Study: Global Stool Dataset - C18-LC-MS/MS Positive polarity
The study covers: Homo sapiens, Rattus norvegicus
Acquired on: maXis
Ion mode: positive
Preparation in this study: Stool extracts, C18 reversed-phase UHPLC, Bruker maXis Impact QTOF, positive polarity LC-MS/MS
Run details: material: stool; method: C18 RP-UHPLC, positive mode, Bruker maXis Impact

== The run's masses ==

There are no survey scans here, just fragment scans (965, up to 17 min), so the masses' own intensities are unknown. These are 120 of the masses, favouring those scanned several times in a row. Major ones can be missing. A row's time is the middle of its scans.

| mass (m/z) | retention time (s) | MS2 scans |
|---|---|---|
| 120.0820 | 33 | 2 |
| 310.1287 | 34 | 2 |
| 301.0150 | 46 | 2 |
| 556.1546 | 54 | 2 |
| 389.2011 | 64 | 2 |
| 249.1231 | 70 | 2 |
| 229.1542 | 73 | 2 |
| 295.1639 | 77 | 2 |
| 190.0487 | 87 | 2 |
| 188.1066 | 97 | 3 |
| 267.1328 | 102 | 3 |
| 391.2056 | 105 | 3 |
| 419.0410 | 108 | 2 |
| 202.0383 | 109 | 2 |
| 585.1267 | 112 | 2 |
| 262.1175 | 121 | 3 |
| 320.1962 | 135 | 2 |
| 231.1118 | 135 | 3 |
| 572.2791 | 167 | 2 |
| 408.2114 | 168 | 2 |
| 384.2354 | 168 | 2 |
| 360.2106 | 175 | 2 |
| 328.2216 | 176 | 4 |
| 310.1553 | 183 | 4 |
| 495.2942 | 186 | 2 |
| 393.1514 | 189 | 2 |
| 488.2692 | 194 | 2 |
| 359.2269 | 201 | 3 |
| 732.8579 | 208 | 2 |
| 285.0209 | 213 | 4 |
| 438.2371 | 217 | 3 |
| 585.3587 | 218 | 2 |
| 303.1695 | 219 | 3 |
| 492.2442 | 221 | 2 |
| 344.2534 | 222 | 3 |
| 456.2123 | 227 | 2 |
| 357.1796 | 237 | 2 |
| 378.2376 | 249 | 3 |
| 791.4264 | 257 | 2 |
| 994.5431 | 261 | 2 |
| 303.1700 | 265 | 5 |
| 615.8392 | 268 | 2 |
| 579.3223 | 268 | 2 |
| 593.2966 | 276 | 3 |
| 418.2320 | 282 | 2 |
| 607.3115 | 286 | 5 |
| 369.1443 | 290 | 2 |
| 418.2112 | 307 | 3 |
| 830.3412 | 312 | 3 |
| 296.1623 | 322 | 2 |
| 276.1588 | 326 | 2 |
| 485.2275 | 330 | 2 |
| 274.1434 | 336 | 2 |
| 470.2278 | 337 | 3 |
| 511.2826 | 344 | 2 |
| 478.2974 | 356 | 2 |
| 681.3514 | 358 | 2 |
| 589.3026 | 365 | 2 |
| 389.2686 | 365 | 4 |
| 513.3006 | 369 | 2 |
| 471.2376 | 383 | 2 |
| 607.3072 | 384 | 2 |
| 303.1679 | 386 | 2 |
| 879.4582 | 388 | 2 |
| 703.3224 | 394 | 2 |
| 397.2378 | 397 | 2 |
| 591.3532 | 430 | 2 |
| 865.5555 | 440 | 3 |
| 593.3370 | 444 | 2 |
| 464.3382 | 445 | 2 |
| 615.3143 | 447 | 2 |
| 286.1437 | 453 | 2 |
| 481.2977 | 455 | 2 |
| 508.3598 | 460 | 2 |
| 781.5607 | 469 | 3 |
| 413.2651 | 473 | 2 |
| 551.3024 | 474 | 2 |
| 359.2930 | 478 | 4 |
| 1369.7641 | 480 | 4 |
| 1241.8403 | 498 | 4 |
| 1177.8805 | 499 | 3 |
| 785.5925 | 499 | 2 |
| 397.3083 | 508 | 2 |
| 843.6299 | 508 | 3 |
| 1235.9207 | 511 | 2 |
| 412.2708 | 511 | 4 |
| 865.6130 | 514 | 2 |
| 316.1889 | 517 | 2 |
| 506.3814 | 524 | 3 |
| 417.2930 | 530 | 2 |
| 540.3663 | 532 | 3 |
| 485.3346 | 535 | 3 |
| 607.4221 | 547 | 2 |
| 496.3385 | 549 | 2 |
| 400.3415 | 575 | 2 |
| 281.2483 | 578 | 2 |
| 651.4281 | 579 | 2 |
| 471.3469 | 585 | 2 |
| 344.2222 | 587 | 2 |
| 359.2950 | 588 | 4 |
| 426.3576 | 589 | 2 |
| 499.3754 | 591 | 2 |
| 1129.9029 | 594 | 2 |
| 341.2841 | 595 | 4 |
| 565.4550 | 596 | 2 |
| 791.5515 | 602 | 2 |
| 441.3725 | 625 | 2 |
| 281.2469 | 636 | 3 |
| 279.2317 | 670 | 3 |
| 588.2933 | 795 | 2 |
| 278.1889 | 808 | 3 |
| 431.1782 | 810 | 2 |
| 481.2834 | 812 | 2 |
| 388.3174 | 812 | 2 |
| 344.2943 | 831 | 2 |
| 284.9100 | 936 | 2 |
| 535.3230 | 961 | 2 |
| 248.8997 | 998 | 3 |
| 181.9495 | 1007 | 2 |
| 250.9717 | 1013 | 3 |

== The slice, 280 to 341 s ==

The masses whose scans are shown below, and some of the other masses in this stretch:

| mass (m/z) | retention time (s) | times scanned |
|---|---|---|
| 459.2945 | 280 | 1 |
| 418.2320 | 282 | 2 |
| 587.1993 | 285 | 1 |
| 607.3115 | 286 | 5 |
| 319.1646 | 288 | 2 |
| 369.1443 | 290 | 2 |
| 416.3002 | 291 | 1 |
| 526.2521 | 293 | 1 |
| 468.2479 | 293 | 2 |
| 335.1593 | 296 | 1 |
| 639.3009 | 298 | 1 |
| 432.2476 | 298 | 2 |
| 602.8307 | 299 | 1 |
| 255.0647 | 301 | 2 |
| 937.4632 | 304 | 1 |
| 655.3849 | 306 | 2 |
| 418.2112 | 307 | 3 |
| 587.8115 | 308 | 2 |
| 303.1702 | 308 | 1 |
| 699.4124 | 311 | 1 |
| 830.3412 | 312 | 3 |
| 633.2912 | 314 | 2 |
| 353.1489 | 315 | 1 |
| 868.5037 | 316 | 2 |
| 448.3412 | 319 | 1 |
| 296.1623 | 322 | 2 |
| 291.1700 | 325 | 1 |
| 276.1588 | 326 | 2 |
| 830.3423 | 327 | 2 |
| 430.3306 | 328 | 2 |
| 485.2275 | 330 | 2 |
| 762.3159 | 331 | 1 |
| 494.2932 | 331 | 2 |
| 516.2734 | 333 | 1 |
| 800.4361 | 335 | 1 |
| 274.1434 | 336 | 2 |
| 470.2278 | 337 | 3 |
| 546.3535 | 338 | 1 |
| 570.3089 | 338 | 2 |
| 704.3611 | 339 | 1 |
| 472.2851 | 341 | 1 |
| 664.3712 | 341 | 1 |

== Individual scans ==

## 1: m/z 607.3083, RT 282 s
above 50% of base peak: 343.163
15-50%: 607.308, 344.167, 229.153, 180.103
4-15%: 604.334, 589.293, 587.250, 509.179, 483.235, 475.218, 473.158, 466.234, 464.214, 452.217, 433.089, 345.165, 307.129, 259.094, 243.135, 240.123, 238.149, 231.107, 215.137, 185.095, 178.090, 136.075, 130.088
Tentative composition C33H43N4O7+. A better scan would help confirm this.
Peaks: 607.308 precursor | 589.293 C33H41N4O6+ (H2O lost) | 483.235 C28H35O7+ | 464.214 C26H30N3O5+ | 240.123 C12H18NO4+ | 231.107 C8H15N4O4+ | 229.153 C11H21N2O3+ | 215.137 C10H19N2O3+ | 185.095 C13H13O+ | 180.103 C10H14NO2+ | 136.075 C8H10NO+

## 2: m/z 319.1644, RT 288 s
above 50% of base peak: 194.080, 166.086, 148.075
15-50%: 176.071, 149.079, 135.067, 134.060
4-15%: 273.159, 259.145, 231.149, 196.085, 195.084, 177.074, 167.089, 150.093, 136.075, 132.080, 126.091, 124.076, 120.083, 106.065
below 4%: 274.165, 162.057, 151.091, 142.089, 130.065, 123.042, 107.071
Likely formula C17H22N2O4 ([M+H]+, ion C17H23N2O4+).
Peaks: 273.159 C16H21N2O2+ (CH2O2 lost) | 259.145 C15H19N2O2+ (C2H4O2 lost) | 231.149 C14H19N2O+ (C3H4O3 lost) | 194.080 C10H12NO3+ | 176.071 C10H10NO2+ | 166.086 C9H12NO2+ | 148.075 C9H10NO+ | 136.075 C8H10NO+ | 134.060 C8H8NO+ | 132.080 C9H10N+ | 126.091 C7H12NO+ | 124.076 C7H10NO+ | 106.065 C7H8N+

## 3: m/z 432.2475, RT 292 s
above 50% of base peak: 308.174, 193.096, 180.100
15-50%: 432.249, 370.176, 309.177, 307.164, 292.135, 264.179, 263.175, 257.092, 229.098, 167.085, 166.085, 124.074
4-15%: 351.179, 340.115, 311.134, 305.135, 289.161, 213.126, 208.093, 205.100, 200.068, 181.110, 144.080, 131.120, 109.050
Formula candidates: C23H34N3O5+ 0.13. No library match.

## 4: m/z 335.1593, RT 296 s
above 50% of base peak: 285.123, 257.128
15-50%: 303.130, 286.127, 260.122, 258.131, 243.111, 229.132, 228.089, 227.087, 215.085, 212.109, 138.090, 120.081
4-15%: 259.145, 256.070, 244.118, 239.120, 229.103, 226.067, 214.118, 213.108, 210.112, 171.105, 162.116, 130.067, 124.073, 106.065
Likely formula C17H22N2O5 ([M+H]+, ion C17H23N2O5+). A better scan would help confirm this.
Peaks: 303.130 C16H19N2O4+ (CH4O lost) | 285.123 C16H17N2O3+ | 259.145 C15H19N2O2+ (C2H4O3 lost) | 257.128 C15H17N2O2+ (C2H6O3 lost) | 244.118 C11H18NO5+ (C6H5N lost) | 243.111 C14H15N2O2+ (C3H8O3 lost) | 229.132 C14H17N2O+ | 226.067 C10H12NO5+ | 210.112 C11H16NO3+ | 138.090 C8H12NO+ | 120.081 C8H10N+ | 106.065 C7H8N+

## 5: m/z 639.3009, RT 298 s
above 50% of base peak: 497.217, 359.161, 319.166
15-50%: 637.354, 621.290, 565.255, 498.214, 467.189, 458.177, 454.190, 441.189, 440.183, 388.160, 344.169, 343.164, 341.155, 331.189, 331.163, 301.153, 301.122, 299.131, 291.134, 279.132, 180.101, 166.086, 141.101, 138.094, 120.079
Likely formula C33H42N4O9 ([M+H]+, ion C33H43N4O9+). A better scan would help confirm this.
Peaks: 621.290 C33H41N4O8+ (H2O lost) | 565.255 C31H37N2O8+ (C2H6N2O lost) | 498.214 C27H32NO8+ | 458.177 C24H28NO8+ | 454.190 C24H28N3O6+ | 440.183 C23H26N3O6+ | 344.169 C16H26NO7+ | 301.153 C17H21N2O3+ | 180.101 C10H14NO2+ | 166.086 C9H12NO2+ | 141.101 C7H13N2O+ | 120.079 C8H10N+

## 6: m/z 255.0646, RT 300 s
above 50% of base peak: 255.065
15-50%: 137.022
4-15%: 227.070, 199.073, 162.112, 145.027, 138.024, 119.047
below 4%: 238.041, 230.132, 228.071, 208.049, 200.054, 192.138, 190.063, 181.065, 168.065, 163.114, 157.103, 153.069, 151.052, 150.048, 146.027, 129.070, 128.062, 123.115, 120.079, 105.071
Losses from the precursor: CO to 227.070, C2H2O3 to 181.065. Formula candidates: C9H12N4O3P+ 0.09. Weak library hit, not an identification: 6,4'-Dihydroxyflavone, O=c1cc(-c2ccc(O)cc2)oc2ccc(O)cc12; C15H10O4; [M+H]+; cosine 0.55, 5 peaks.

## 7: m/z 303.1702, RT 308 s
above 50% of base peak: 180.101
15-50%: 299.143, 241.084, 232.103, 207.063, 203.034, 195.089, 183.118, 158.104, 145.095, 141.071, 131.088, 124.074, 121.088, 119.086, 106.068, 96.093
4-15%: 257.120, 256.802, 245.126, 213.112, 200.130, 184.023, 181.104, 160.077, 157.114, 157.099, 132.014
Tentative composition C17H23N2O3+. A better scan would help confirm this.
Peaks: 245.126 C14H17N2O2+ (C3H6O lost) | 183.118 C14H15+ | 180.101 C10H14NO2+ | 160.077 C10H10NO+ | 157.099 C12H13+ | 145.095 C6H13N2O2+ | 141.071 C11H9+ | 124.074 C7H10NO+ | 119.086 C9H11+

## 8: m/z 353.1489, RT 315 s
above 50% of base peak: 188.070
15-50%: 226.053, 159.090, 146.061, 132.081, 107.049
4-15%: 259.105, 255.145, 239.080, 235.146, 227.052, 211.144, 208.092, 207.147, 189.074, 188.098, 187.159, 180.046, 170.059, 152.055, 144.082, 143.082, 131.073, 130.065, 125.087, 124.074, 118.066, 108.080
Tentative composition C20H21N2O4+.
Peaks: 259.105 C14H15N2O3+ (C6H6O lost) | 239.080 C14H11N2O2+ | 188.070 C11H10NO2+ | 170.059 C11H8NO+ | 159.090 C10H11N2+ | 146.061 C9H8NO+ | 143.082 C6H11N2O2+ | 132.081 C9H10N+ | 130.065 C9H8N+ | 124.074 C7H10NO+ | 118.066 C8H8N+ | 108.080 C7H10N+ | 107.049 C7H7O+

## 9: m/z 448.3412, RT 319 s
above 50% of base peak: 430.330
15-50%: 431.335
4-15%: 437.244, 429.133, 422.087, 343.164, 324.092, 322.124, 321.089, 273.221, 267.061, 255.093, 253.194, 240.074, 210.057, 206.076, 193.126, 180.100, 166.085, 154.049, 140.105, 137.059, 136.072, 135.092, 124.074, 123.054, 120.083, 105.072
Tentative composition C27H46NO4+.
Peaks: 430.330 C27H44NO3+ (H2O lost) | 273.221 C19H29O+ | 180.100 C10H14NO2+ | 166.085 C9H12NO2+ | 154.049 C7H8NO3+ | 140.105 C8H14NO+ | 137.059 C8H9O2+ | 124.074 C7H10NO+

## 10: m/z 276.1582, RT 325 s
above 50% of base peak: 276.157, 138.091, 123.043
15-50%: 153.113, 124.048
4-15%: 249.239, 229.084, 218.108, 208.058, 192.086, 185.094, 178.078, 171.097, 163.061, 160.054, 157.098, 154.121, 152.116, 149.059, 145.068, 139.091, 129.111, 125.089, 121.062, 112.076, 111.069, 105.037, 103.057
Likely formula C16H21NO3 ([M+H]+, ion C16H22NO3+).
Peaks: 276.157 precursor | 185.094 C13H13O+ (C3H9NO2 lost) | 154.121 C9H16NO+ | 149.059 C9H9O2+ | 138.091 C8H12NO+ | 123.043 C7H7O2+ | 112.076 C6H10NO+

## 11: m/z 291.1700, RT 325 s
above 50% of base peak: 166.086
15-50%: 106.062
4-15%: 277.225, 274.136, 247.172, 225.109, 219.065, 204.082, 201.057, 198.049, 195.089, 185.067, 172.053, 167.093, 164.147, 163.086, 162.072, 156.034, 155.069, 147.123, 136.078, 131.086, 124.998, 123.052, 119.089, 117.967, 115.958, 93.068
Tentative composition C16H23N2O3+. A better scan would help confirm this.

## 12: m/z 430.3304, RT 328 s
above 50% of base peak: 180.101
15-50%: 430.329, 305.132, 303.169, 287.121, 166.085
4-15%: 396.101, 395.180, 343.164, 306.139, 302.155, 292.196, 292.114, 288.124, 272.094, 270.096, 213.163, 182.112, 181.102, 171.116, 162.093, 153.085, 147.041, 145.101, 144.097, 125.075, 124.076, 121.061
Composition C27H44NO3+; not identified further. A better scan would help confirm this.

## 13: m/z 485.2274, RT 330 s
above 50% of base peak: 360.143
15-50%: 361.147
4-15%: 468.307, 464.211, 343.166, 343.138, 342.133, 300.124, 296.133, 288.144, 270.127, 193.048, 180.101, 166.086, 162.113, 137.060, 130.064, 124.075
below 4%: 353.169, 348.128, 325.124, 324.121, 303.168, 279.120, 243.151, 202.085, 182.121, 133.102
Formula candidates: C26H33N2O7+ 0.10. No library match.

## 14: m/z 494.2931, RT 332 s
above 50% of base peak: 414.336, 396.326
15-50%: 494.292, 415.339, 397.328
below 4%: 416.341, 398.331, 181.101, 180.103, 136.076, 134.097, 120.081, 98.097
Likely formula C27H43NO5S ([M+H]+, ion C27H44NO5S+).
Peaks: 494.292 precursor | 414.336 C27H44NO2+ (SO3 lost) | 396.326 C27H42NO+ (H2O4S lost)

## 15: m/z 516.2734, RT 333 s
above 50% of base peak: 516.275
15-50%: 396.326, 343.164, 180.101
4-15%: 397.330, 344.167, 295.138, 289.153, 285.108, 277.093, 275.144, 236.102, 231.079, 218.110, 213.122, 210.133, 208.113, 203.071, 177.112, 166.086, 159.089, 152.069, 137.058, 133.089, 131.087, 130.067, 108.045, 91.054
Elutes with scan 14, and the two masses fit one molecule, C27H43NO5S, as [M+H]+ there and [M+Na]+ here. So this ion is probably C27H43NNaO5S+.
Peaks: 516.275 precursor | 396.326 C25H43NNaO+ | 285.108 C15H18NaO4+ | 236.102 C14H15NNaO+ | 213.122 C13H18NaO+ | 210.133 C8H20NO5+ | 166.086 C9H12NO2+ | 131.087 C7H15S+ | 130.067 C6H12NS+ | 108.045 C6H6NO+ | 91.054 C7H7+

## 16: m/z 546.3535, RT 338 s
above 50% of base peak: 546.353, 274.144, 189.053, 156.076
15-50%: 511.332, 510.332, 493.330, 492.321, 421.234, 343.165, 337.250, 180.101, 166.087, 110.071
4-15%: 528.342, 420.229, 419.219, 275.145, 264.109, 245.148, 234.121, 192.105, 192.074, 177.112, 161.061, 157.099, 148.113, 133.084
[M+H]+ of C30H47N3O6; probably His-CA, CC(CCC(=O)NC(Cc1cnc[nH]1)C(=O)O)C1CCC2C3C(O)CC4CC(O)CCC4(C)C3CC(O)C12C or a near isomer.
Peaks: 546.353 precursor | 528.342 C30H46N3O5+ (H2O lost) | 510.332 C30H44N3O4+ (2 H2O lost) | 493.330 C27H45N2O6+ (C3H3N lost) | 492.321 C30H42N3O3+ (3 H2O lost) | 419.219 C22H31N2O6+ | 343.165 C19H23N2O4+ | 274.144 C16H20NO3+ | 245.148 C11H21N2O4+ | 234.121 C12H16N3O2+ | 192.074 C9H10N3O2+ | 189.053 C11H9O3+ | 180.101 C10H14NO2+ | 166.087 C9H12NO2+ | 157.099 C12H13+ | 156.076 C6H10N3O2+ | 148.113 C10H14N+ | 110.071 C5H8N3+

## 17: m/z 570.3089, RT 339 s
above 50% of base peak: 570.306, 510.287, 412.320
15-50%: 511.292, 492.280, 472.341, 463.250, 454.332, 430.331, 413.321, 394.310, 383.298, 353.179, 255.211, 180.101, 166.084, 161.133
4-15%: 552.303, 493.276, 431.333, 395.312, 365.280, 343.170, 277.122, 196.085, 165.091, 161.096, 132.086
Likely formula C29H47NO8S ([M+H]+, ion C29H48NO8S+).
Peaks: 570.306 precursor | 510.287 C27H44NO6S+ (C2H4O2 lost) | 492.280 C27H42NO5S+ (C2H6O3 lost) | 472.341 C29H46NO4+ (H2O4S lost) | 463.250 C26H39O5S+ | 454.332 C26H48NO3S+ | 383.298 C23H43O2S+ | 365.280 C26H37O+ | 353.179 C19H29O4S+ | 180.101 C10H14NO2+ | 166.084 C9H12NO2+ | 165.091 C10H13O2+ | 161.133 C12H17+ | 161.096 C11H13O+

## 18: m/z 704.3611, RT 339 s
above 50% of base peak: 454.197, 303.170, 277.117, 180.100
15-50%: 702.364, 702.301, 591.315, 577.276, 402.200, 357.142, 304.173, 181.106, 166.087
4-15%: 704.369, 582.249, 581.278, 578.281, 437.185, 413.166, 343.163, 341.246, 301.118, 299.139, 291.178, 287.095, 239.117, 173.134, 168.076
Formula candidates: C37H54NO12+ 0.09. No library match.

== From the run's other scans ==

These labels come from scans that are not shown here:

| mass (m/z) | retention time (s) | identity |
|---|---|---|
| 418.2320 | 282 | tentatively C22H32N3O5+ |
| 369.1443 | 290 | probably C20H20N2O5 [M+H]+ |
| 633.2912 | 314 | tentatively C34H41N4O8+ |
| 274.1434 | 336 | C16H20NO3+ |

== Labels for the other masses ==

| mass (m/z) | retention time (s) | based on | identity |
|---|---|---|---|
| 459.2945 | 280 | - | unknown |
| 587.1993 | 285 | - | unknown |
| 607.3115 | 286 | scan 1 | tentatively C33H43N4O7+ |
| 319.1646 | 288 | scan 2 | probably C17H22N2O4 [M+H]+ |
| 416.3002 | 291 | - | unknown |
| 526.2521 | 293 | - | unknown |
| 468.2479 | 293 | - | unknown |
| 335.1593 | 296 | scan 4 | probably C17H22N2O5 [M+H]+ |
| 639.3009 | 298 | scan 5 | probably C33H42N4O9 [M+H]+ |
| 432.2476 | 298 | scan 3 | unknown |
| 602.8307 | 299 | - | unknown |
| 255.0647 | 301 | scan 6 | unknown |
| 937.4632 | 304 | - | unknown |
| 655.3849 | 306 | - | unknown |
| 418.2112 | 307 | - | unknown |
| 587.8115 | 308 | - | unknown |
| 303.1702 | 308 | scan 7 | tentatively C17H23N2O3+ |
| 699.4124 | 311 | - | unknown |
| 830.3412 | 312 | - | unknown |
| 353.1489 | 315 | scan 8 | tentatively C20H21N2O4+ |
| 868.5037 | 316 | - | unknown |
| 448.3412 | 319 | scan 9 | tentatively C27H46NO4+ |
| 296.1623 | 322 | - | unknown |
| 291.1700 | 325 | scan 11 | tentatively C16H23N2O3+ |
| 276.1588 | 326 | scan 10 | probably C16H21NO3 [M+H]+ |
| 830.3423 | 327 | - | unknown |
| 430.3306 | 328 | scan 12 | probably C27H44NO3+ |
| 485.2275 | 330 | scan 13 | unknown |
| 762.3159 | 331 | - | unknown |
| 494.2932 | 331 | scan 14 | probably C27H43NO5S [M+H]+ |
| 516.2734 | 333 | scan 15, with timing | probably [M+Na]+ of the molecule that gives 494.2932 (C27H43NO5S) |
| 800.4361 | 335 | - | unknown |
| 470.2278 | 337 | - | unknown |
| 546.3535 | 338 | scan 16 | likely His-CA or an isomer, C30H47N3O6 [M+H]+ |
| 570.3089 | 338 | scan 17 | probably C29H47NO8S [M+H]+ |
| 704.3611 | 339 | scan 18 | unknown |
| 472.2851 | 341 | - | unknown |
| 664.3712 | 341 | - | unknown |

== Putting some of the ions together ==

- At 331 s, 2 masses probably come from one molecule, C27H43NO5S: 494.2932 [M+H]+ and 516.2734 [M+Na]+.